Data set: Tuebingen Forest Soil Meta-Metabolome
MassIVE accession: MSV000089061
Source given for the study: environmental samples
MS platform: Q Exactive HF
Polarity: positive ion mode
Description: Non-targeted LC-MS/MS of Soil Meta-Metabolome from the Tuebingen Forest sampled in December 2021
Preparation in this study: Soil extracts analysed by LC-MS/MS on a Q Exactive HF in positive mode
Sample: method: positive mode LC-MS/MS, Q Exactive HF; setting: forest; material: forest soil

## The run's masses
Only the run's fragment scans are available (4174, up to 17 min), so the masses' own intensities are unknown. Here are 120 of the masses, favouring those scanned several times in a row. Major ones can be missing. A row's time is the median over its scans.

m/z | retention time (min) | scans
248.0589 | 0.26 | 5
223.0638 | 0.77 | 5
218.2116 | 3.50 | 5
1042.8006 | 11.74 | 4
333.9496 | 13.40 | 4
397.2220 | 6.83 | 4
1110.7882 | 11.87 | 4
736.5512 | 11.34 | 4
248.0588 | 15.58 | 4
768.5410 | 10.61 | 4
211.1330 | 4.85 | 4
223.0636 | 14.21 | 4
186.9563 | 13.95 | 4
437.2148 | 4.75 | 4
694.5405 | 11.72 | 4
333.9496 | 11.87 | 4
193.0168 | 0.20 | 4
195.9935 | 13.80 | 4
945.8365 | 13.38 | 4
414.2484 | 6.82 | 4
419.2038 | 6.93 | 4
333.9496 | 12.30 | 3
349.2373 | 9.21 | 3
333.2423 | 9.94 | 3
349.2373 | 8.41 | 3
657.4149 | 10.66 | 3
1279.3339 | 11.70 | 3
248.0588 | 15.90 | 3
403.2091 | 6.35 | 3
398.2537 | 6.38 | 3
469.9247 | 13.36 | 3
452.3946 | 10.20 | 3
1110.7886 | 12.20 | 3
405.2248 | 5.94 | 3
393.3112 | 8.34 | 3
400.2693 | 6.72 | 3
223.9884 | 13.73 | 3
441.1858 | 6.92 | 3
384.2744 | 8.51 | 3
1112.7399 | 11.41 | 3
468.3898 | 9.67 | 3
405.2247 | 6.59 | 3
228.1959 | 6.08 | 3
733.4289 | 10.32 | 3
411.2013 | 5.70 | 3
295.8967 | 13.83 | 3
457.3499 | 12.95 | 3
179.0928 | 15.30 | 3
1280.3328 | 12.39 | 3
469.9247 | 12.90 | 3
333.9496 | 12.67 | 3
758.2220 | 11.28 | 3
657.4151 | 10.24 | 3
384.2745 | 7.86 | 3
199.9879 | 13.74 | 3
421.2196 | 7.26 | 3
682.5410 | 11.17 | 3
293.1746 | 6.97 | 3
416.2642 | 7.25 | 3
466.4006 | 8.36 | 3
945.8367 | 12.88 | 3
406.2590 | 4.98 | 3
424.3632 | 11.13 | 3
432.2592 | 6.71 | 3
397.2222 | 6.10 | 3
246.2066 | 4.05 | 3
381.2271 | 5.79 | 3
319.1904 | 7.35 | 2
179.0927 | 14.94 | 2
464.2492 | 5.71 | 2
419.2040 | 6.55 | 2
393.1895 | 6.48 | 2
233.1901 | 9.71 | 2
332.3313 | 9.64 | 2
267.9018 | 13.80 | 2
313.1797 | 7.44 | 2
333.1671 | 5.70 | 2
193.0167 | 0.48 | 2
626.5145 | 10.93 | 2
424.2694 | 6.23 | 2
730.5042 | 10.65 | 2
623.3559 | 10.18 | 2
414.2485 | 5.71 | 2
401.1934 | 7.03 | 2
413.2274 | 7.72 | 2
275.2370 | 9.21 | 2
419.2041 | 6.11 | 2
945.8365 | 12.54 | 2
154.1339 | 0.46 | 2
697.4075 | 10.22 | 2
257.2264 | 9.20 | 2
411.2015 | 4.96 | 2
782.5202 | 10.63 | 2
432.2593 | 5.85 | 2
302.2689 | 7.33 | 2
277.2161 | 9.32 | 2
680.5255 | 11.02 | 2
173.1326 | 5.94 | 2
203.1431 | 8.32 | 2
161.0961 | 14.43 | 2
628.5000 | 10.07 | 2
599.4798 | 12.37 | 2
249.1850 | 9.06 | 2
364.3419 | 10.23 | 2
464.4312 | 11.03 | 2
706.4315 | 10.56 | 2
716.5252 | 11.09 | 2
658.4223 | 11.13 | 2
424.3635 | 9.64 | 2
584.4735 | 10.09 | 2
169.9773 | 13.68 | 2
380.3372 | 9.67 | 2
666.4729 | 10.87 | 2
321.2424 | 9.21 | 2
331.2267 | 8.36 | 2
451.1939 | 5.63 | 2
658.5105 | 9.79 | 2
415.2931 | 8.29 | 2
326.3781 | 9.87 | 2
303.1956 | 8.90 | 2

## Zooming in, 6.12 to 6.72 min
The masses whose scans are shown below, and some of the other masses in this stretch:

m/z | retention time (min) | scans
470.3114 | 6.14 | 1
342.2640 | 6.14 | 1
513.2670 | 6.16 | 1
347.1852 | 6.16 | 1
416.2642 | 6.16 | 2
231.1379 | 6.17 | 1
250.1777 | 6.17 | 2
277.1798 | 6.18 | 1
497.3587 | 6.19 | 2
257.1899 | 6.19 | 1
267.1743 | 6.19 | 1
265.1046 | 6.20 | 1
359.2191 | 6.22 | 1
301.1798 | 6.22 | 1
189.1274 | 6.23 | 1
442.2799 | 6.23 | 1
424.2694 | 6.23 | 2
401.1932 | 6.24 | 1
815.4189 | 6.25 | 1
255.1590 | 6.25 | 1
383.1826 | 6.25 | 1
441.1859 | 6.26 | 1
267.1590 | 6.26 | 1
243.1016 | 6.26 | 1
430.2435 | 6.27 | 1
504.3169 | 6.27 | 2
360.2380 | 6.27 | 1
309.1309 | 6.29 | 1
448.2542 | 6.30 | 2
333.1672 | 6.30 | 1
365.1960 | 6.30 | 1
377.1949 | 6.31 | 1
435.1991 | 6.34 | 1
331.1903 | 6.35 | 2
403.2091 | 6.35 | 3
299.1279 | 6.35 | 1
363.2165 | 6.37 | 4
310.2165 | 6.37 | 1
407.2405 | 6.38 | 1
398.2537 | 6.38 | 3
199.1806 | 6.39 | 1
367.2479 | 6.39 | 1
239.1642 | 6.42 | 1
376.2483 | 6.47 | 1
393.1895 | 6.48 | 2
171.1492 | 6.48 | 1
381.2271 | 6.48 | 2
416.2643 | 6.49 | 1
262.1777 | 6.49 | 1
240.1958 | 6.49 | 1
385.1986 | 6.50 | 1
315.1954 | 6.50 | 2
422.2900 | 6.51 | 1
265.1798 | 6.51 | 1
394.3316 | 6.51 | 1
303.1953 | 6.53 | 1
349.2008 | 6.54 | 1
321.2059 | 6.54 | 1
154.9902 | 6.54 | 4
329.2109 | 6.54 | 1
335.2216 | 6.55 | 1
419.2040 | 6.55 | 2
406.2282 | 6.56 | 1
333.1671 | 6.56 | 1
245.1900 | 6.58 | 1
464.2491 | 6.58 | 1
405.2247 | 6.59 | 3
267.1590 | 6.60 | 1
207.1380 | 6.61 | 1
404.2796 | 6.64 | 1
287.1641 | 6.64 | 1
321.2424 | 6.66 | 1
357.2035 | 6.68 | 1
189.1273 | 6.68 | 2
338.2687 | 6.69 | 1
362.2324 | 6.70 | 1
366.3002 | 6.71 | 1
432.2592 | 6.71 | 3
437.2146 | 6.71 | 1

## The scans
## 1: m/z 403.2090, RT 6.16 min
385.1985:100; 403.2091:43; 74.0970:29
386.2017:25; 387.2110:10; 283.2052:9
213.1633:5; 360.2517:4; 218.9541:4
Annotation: C21H32NaO6+; most likely C21H32O6 as [M+Na]+. No structure assigned.
Peak formulas, by exact mass:
213.1633 = C16H21+ loss of C5H11NaO6
385.1985 = C21H30NaO5+ loss of H2O
403.2091 = C21H32NaO6+ (precursor)

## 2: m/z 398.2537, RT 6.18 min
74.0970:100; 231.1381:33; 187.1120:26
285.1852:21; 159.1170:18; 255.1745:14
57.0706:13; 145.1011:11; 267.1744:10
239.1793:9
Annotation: Appears at about the same time as scan 1, and the two masses fit one molecule, C21H32O6, as [M+Na]+ there and [M+NH4]+ here. The ion is then C21H36NO6+.
Peak formulas, by exact mass:
57.0706 = C4H9+
145.1011 = C11H13+
159.1170 = C12H15+
187.1120 = C13H15O+
239.1793 = C18H23+
255.1745 = C18H23O+
267.1744 = C19H23O+
285.1852 = C19H25O2+

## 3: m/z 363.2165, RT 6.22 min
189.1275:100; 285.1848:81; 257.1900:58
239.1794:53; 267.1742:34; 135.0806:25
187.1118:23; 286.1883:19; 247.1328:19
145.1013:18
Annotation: C21H31O5+; most likely C21H30O5 as [M+H]+. No structure assigned.
Peak formulas, by exact mass:
135.0806 = C9H11O+
145.1013 = C11H13+
187.1118 = C13H15O+ loss of C8H16O4
189.1275 = C13H17O+ loss of C8H14O4
239.1794 = C18H23+ loss of C3H8O5
247.1328 = C15H19O3+ loss of C6H12O2
257.1900 = C18H25O+ loss of C3H6O4
267.1742 = C19H23O+
285.1848 = C19H25O2+ loss of C2H6O3

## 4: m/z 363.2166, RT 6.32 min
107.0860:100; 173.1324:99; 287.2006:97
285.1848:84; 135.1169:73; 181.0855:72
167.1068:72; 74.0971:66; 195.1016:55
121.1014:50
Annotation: C21H31O5+; most likely C21H30O5 as [M+H]+. No structure assigned.
Peak formulas, by exact mass:
107.0860 = C8H11+
135.1169 = C10H15+
167.1068 = C10H15O2+ loss of C11H16O3
173.1324 = C13H17+ loss of C8H14O5
181.0855 = C10H13O3+ loss of C11H18O2
195.1016 = C11H15O3+ loss of C10H16O2
285.1848 = C19H25O2+ loss of C2H6O3
287.2006 = C19H27O2+ loss of C2H4O3
Chance of each structure for C21H30O5 [M+H]+:
C=C1CCC2C(C)(C(=O)O)CCCC2(C)C1CCC1=CC(OC)OC1=O, p=41%
COC1OC(=O)C2=C1CCC1C2(C)CCC2C(C)(C(=O)O)CCCC21C, p=10%
something else, p=49%

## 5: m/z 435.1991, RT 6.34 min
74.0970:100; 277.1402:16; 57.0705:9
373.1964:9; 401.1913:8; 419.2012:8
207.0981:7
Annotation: Best ion formula, uncertain: C21H32NaO8+. Another ion of the same compound would help confirm this. Some main peaks are unassigned, so the spectrum may be mixed.

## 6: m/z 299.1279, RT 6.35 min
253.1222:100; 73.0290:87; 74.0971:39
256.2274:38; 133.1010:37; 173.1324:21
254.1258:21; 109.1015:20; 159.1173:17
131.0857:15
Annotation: C18H19O4+; most likely C18H18O4 as [M+H]+. No structure assigned.
Peak formulas, by exact mass:
73.0290 = C3H5O2+
109.1015 = C8H13+ loss of C10H6O4
131.0857 = C10H11+ loss of C8H8O4
159.1173 = C12H15+ loss of C6H4O4
253.1222 = C17H17O2+ loss of CH2O2

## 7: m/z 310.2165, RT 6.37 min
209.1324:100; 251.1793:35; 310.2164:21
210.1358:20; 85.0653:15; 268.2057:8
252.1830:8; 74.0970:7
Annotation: Composition C21H28NO+; not identified further.
Peak formulas, by exact mass:
74.0970 = C4H12N+
85.0653 = C5H9O+
209.1324 = C16H17+ loss of C5H11NO
251.1793 = C19H23+ loss of C2H5NO
268.2057 = C19H26N+ loss of C2H2O
310.2164 = C21H28NO+ (precursor)

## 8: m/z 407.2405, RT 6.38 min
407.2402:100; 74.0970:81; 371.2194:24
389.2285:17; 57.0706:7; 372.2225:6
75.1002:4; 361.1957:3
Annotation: Precursor loses 2 H2O to 371.2194. By mass alone: 74.0970 C4H12N+.

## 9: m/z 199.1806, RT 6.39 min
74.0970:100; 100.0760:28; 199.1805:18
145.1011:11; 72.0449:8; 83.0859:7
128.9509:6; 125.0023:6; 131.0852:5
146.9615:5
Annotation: C11H23N2O+; most likely C11H22N2O as [M+H]+. No structure assigned.
Peak formulas, by exact mass:
72.0449 = C3H6NO+ loss of C8H17N
74.0970 = C4H12N+ loss of C7H11NO
83.0859 = C6H11+ loss of C5H12N2O
100.0760 = C5H10NO+ loss of C6H13N
199.1805 = C11H23N2O+ (precursor)
Chance of each structure for C11H22N2O [M+H]+:
3-cyclohexyl-1,1-diethylurea, CCN(CC)C(=O)NC1CCCCC1, p=45%
something else, p=55%

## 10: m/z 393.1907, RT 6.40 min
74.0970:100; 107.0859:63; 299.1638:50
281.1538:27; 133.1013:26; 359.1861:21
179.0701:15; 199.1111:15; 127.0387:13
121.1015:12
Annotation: C21H29O7+; most likely C21H28O7 as [M+H]+. No structure assigned.
Peak formulas, by exact mass:
107.0859 = C8H11+
127.0387 = C6H7O3+
179.0701 = C10H11O3+
281.1538 = C19H21O2+
299.1638 = C19H23O3+ loss of C2H6O4

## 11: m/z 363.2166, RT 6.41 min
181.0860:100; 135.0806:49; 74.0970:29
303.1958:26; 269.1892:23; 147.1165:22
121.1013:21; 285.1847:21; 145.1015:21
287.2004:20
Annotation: C21H31O5+; most likely C21H30O5 as [M+H]+. No structure assigned.
Peak formulas, by exact mass:
135.0806 = C9H11O+
145.1015 = C11H13+
147.1165 = C11H15+
181.0860 = C10H13O3+ loss of C11H18O2
285.1847 = C19H25O2+ loss of C2H6O3
287.2004 = C19H27O2+ loss of C2H4O3
303.1958 = C19H27O3+ loss of C2H4O2

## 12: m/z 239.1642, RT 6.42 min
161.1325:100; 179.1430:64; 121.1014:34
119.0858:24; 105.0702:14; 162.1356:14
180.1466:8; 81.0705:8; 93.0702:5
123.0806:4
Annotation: Composition C14H23O3+; not identified further.
Peak formulas, by exact mass:
81.0705 = C6H9+ loss of C8H14O3
93.0702 = C7H9+ loss of C7H14O3
105.0702 = C8H9+ loss of C6H14O3
119.0858 = C9H11+ loss of C5H12O3
123.0806 = C8H11O+ loss of C6H12O2
161.1325 = C12H17+ loss of C2H6O3
179.1430 = C12H19O+ loss of C2H4O2

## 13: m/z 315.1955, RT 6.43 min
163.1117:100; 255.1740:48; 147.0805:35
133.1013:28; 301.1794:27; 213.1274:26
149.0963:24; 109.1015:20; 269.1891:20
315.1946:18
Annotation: Composition C20H27O3+; not identified further.
Peak formulas, by exact mass:
109.1015 = C8H13+
147.0805 = C10H11O+ loss of C10H16O2
149.0963 = C10H13O+ loss of C10H14O2
163.1117 = C11H15O+ loss of C9H12O2
213.1274 = C15H17O+ loss of C5H10O2
255.1740 = C18H23O+ loss of C2H4O2
315.1946 = C20H27O3+ (precursor)
Chance of each structure for C20H26O3 [M+H]+:
CC(C)c1ccc2c(c1)C(=O)CC1C(C)(C(=O)O)CCCC21C, p=6%
12-Oxograndiflorenic acid, C=C1CC23CCC4C(C)(C(=O)O)CCCC4(C)C2=CC(=O)C1C3, p=4%
something else, p=90%

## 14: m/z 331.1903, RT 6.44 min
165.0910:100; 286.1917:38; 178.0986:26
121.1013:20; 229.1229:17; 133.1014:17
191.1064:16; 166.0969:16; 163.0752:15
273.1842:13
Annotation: Composition C20H27O4+; not identified further.
Peak formulas, by exact mass:
163.0752 = C10H11O2+ loss of C10H16O2
165.0910 = C10H13O2+ loss of C10H14O2
178.0986 = C11H14O2+•
191.1064 = C12H15O2+ loss of C8H12O2
229.1229 = C15H17O2+ loss of C5H10O2

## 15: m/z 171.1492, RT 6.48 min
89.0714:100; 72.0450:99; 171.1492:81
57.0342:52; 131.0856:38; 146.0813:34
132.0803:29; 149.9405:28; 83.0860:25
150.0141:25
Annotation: C9H19N2O+; most likely C9H18N2O as [M+H]+. No structure assigned.
Peak formulas, by exact mass:
57.0342 = C3H5O+ loss of C6H14N2
72.0450 = C3H6NO+ loss of C6H13N
83.0860 = C6H11+ loss of C3H8N2O
89.0714 = C3H9N2O+ loss of C6H10
171.1492 = C9H19N2O+ (precursor)

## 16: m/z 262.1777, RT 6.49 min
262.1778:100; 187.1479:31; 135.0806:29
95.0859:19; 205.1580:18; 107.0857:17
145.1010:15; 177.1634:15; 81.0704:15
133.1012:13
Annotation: Composition C14H25NNaO2+; not identified further. Another ion of the same compound would help confirm this.
Peak formulas, by exact mass:
81.0704 = C6H9+ loss of C8H16NNaO2
95.0859 = C7H11+ loss of C7H14NNaO2
107.0857 = C8H11+ loss of C6H14NNaO2
135.0806 = C9H11O+
145.1010 = C11H13+
177.1634 = C13H21+ loss of CH4NNaO2
187.1479 = C14H19+
262.1778 = C14H25NNaO2+ (precursor)

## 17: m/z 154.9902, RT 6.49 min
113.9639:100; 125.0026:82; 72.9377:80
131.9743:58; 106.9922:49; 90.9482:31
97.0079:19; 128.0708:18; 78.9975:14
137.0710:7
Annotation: Probably not a sample metabolite as such: iron adduct ion, FeC4H7N2O+.

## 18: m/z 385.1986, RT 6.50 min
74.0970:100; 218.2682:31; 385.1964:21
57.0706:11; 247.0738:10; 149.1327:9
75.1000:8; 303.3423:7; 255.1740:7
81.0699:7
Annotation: Composition C21H30NaO5+; not identified further. Another ion of the same compound would help confirm this. Some main peaks are unassigned, so the spectrum may be mixed.

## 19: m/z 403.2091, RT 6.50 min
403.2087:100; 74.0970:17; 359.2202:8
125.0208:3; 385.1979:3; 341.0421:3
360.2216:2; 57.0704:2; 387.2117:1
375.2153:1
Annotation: Composition C21H32NaO6+; not identified further. A better scan would help confirm this.

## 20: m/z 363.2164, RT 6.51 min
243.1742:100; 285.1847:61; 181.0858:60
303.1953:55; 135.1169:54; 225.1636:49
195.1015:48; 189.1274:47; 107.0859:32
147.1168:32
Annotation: C21H31O5+; most likely C21H30O5 as [M+H]+. No structure assigned.
Peak formulas, by exact mass:
107.0859 = C8H11+
135.1169 = C10H15+
147.1168 = C11H15+
181.0858 = C10H13O3+ loss of C11H18O2
189.1274 = C13H17O+ loss of C8H14O4
195.1015 = C11H15O3+ loss of C10H16O2
225.1636 = C17H21+ loss of C4H10O5
243.1742 = C17H23O+ loss of C4H8O4
285.1847 = C19H25O2+ loss of C2H6O3
303.1953 = C19H27O3+ loss of C2H4O2
Chance of each structure for C21H30O5 [M+H]+:
CC(=O)OC1CCC2(C)C(CCC3C4CCC(=O)OC4(C)CC(=O)C32)C1, p=7%
CC(=O)OC1CCC2(C)C(CCC3(C)C(=O)C4(C)OC(=O)CC342)C1(C)C, p=4%
something else, p=89%

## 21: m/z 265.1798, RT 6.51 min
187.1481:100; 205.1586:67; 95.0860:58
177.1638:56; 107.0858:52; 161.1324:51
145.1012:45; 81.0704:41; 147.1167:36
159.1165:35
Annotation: C16H25O3+; most likely C16H24O3 as [M+H]+. No structure assigned.
Peak formulas, by exact mass:
81.0704 = C6H9+ loss of C10H16O3
95.0860 = C7H11+ loss of C9H14O3
107.0858 = C8H11+ loss of C8H14O3
145.1012 = C11H13+ loss of C5H12O3
147.1167 = C11H15+ loss of C5H10O3
159.1165 = C12H15+ loss of C4H10O3
161.1324 = C12H17+ loss of C4H8O3
177.1638 = C13H21+ loss of C3H4O3
187.1481 = C14H19+ loss of C2H6O3
205.1586 = C14H21O+ loss of C2H4O2

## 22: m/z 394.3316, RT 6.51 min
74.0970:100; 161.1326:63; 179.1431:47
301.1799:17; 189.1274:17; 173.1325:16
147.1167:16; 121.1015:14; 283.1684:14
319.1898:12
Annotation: C24H44NO3+; most likely C24H43NO3 as [M+H]+. No structure assigned.
Peak formulas, by exact mass:
74.0970 = C4H12N+
147.1167 = C11H15+
161.1326 = C12H17+
173.1325 = C13H17+
179.1431 = C12H19O+
189.1274 = C13H17O+
Chance of each structure for C24H43NO3 [M+H]+:
CCCCCC(O)C=CC1CCC(=O)C1CCCCCCC(=O)NCC(C)C, p=19%
something else, p=81%

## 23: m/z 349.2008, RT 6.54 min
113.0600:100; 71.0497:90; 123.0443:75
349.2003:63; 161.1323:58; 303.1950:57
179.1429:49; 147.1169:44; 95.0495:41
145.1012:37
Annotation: Composition C20H29O5+; not identified further.
Peak formulas, by exact mass:
71.0497 = C4H7O+
95.0495 = C6H7O+
113.0600 = C6H9O2+
123.0443 = C7H7O2+
145.1012 = C11H13+
147.1169 = C11H15+
161.1323 = C12H17+ loss of C8H12O5
179.1429 = C12H19O+ loss of C8H10O4
349.2003 = C20H29O5+ (precursor)

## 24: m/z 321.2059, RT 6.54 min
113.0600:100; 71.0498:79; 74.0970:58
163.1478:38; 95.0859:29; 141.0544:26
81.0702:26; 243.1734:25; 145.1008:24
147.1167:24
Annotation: Composition C19H29O4+; not identified further.
Peak formulas, by exact mass:
71.0498 = C4H7O+
81.0702 = C6H9+
95.0859 = C7H11+
113.0600 = C6H9O2+
141.0544 = C7H9O3+ loss of C12H20O
145.1008 = C11H13+ loss of C8H16O4
147.1167 = C11H15+ loss of C8H14O4
163.1478 = C12H19+ loss of C7H10O4

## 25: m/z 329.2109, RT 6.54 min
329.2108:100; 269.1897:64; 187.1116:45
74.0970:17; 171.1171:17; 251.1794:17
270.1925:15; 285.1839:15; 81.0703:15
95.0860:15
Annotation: C21H29O3+; most likely C21H28O3 as [M+H]+. No structure assigned.
Peak formulas, by exact mass:
81.0703 = C6H9+
95.0860 = C7H11+
171.1171 = C13H15+ loss of C8H14O3
187.1116 = C13H15O+ loss of C8H14O2
251.1794 = C19H23+ loss of C2H6O3
269.1897 = C19H25O+ loss of C2H4O2
329.2108 = C21H29O3+ (precursor)
Chance of each structure for C21H28O3 [M+H]+:
methyl 7-oxodehydroabietate, COC(=O)C1(C)CCCC2(C)c3ccc(C(C)C)cc3C(=O)CC12, p=19%
C=C1CC23CC1CCC2C1(C)CCCC(C)(C(=O)OC)C1=CC3=O, p=13%
C=C1CC23CCC1CC2C1(C)CCCC(C)(C(=O)OC)C1=CC3=O, p=8%
something else, p=60%

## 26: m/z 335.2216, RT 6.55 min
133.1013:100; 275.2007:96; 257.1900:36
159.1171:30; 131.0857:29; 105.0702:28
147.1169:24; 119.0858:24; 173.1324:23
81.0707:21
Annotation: C20H31O4+; most likely C20H30O4 as [M+H]+. No structure assigned.
Peak formulas, by exact mass:
81.0707 = C6H9+
105.0702 = C8H9+
119.0858 = C9H11+
131.0857 = C10H11+
147.1169 = C11H15+ loss of C9H16O4
159.1171 = C12H15+ loss of C8H16O4
173.1324 = C13H17+ loss of C7H14O4
257.1900 = C18H25O+ loss of C2H6O3
275.2007 = C18H27O2+ loss of C2H4O2

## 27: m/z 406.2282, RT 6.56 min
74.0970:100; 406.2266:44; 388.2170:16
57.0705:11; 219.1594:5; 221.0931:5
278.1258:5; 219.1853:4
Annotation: Composition C21H34NaO6+; not identified further. The selected precursor is its M+1 isotope peak.

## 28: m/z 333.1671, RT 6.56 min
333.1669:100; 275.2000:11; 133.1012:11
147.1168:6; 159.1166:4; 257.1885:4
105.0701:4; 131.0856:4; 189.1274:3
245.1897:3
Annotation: Composition C17H26NaO5+; not identified further. Another ion of the same compound would help confirm this.
Peak formulas, by exact mass:
105.0701 = C8H9+
131.0856 = C10H11+
147.1168 = C11H15+ loss of C6H11NaO5
159.1166 = C12H15+ loss of C5H11NaO5
189.1274 = C13H17O+ loss of C4H9NaO4
333.1669 = C17H26NaO5+ (precursor)

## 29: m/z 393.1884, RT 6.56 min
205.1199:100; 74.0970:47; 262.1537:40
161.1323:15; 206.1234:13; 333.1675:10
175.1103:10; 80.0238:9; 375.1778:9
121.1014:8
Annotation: Precursor loses C2H4O2 to 333.1675. By mass alone: 161.1323 C12H17+, 74.0970 C4H12N+.

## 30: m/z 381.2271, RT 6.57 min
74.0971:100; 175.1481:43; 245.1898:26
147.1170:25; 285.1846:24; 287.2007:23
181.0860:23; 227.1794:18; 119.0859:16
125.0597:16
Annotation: Best ion formula, uncertain: C21H33O6+.
Peak formulas, by exact mass:
119.0859 = C9H11+
125.0597 = C7H9O2+
147.1170 = C11H15+
175.1481 = C13H19+
181.0860 = C10H13O3+
227.1794 = C17H23+ loss of C4H10O6
245.1898 = C17H25O+ loss of C4H8O5
285.1846 = C19H25O2+
287.2007 = C19H27O2+ loss of C2H6O4

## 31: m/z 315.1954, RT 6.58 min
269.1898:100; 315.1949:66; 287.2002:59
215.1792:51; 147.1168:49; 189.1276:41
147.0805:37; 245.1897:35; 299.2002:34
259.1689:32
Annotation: Composition C20H27O3+; not identified further.
Peak formulas, by exact mass:
147.0805 = C10H11O+ loss of C10H16O2
147.1168 = C11H15+ loss of C9H12O3
189.1276 = C13H17O+ loss of C7H10O2
215.1792 = C16H23+ loss of C4H4O3
245.1897 = C17H25O+ loss of C3H2O2
259.1689 = C17H23O2+ loss of C3H4O
269.1898 = C19H25O+ loss of CH2O2
315.1949 = C20H27O3+ (precursor)
Chance of each structure for C20H28O4 [M+H-H2O]+:
CC(C)(O)c1ccc2c(c1)C(O)CC1C(C)(C(=O)O)CCCC21C, p=20%
CC(C)c1ccc2c(c1)C(OO)CC1C(C)(C(=O)O)CCCC21C, p=5%
C=C1C(=O)C23CCC4C(C)(C(=O)O)CCCC4(C)C2C(O)CC1C3, p=3%
something else, p=72%

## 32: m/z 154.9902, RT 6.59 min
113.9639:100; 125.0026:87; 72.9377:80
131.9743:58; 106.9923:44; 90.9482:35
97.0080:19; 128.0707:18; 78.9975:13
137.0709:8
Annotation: Probably not a sample metabolite as such: iron adduct ion, FeC4H7N2O+.

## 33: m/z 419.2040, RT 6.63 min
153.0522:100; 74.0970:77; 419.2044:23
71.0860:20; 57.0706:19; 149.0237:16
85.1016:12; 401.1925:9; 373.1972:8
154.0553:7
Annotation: Best ion formula, uncertain: C21H32NaO7+. Another ion of the same compound would help confirm this.
Peak formulas, by exact mass:
57.0706 = C4H9+
71.0860 = C5H11+
85.1016 = C6H13+
149.0237 = C8H5O3+
153.0522 = C6H10NaO3+
419.2044 = C21H32NaO7+ (precursor)

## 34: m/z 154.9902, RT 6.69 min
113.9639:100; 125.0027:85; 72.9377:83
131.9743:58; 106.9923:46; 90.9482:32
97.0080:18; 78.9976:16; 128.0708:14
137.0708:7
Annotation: Probably not a sample metabolite as such: iron adduct ion, FeC4H7N2O+.

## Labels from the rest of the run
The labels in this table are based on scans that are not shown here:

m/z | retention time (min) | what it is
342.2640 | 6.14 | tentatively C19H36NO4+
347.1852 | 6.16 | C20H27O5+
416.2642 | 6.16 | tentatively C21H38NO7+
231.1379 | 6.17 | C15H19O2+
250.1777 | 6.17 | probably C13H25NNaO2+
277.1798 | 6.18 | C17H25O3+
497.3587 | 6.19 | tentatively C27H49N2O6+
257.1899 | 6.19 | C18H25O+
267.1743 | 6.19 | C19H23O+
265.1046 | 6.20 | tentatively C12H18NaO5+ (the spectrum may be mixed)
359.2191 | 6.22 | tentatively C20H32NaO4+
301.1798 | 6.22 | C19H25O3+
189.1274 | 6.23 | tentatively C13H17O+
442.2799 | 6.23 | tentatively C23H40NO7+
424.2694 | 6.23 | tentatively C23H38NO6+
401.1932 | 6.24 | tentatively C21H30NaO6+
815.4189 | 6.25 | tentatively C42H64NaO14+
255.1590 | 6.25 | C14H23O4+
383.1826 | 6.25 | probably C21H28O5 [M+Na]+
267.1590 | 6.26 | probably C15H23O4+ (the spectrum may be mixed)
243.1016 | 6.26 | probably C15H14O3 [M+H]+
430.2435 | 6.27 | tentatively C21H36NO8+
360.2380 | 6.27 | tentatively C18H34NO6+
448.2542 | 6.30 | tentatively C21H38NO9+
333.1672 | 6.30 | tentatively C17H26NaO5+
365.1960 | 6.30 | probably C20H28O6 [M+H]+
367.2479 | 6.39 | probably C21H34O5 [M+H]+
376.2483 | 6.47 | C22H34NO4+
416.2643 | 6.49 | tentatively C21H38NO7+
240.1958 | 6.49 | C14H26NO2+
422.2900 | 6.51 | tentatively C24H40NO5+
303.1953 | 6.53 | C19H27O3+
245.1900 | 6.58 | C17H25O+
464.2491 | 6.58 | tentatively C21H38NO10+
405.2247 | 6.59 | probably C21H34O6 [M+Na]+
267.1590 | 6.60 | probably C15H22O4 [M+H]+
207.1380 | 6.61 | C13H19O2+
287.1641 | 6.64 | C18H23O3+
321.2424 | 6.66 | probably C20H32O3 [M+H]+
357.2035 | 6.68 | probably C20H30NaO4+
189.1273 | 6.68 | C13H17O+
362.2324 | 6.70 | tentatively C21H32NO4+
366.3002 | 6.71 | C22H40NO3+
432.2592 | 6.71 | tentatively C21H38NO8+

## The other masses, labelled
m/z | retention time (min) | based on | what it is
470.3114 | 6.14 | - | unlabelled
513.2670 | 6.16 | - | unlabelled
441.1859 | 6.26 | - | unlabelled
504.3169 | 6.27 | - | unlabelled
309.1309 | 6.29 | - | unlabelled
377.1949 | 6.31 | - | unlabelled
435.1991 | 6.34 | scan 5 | tentatively C21H32NaO8+ (the spectrum may be mixed)
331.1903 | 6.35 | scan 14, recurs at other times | C20H27O4+ (perhaps background, or a peak's tail)
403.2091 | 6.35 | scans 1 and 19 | probably C21H32O6 [M+Na]+
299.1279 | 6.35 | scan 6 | probably C18H18O4 [M+H]+
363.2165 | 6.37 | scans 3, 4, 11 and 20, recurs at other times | probably C21H30O5 [M+H]+ (perhaps background, or a peak's tail)
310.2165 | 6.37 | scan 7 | C21H28NO+
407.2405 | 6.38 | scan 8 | unlabelled
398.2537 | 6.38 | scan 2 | tentatively C21H36NO6+
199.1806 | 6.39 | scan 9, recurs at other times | probably C11H22N2O [M+H]+ (perhaps background, or a peak's tail)
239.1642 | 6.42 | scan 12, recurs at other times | C14H23O3+ (perhaps background, or a peak's tail)
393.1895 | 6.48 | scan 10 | probably C21H28O7 [M+H]+
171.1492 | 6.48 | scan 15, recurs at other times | probably C9H18N2O [M+H]+ (perhaps background, or a peak's tail)
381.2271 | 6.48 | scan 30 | tentatively C21H33O6+
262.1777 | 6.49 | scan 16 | probably C14H25NNaO2+
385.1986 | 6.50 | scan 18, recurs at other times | probably C21H30NaO5+ (the spectrum may be mixed) (perhaps background, or a peak's tail)
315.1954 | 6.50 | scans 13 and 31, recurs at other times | C20H27O3+ (perhaps background, or a peak's tail)
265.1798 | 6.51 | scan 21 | probably C16H24O3 [M+H]+
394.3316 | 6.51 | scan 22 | probably C24H43NO3 [M+H]+
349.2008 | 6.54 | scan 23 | C20H29O5+
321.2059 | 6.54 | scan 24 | C19H29O4+
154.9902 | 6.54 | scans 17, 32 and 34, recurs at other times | probably an iron adduct ion (perhaps background, or a peak's tail)
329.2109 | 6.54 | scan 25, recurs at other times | probably C21H28O3 [M+H]+ (perhaps background, or a peak's tail)
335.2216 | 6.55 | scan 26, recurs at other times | probably C20H30O4 [M+H]+ (perhaps background, or a peak's tail)
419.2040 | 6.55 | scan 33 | tentatively C21H32NaO7+
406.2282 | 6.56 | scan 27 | perhaps an isotope peak of C21H34NaO6+
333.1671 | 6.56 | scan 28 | probably C17H26NaO5+
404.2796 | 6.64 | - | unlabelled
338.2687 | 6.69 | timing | probably [M+NH4]+ of the molecule that gives 321.2424 (C20H32O3)
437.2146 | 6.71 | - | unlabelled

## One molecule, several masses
- At 6.66 min, 2 masses probably come from one molecule, C20H32O3: 321.2424 [M+H]+ and 338.2687 [M+NH4]+.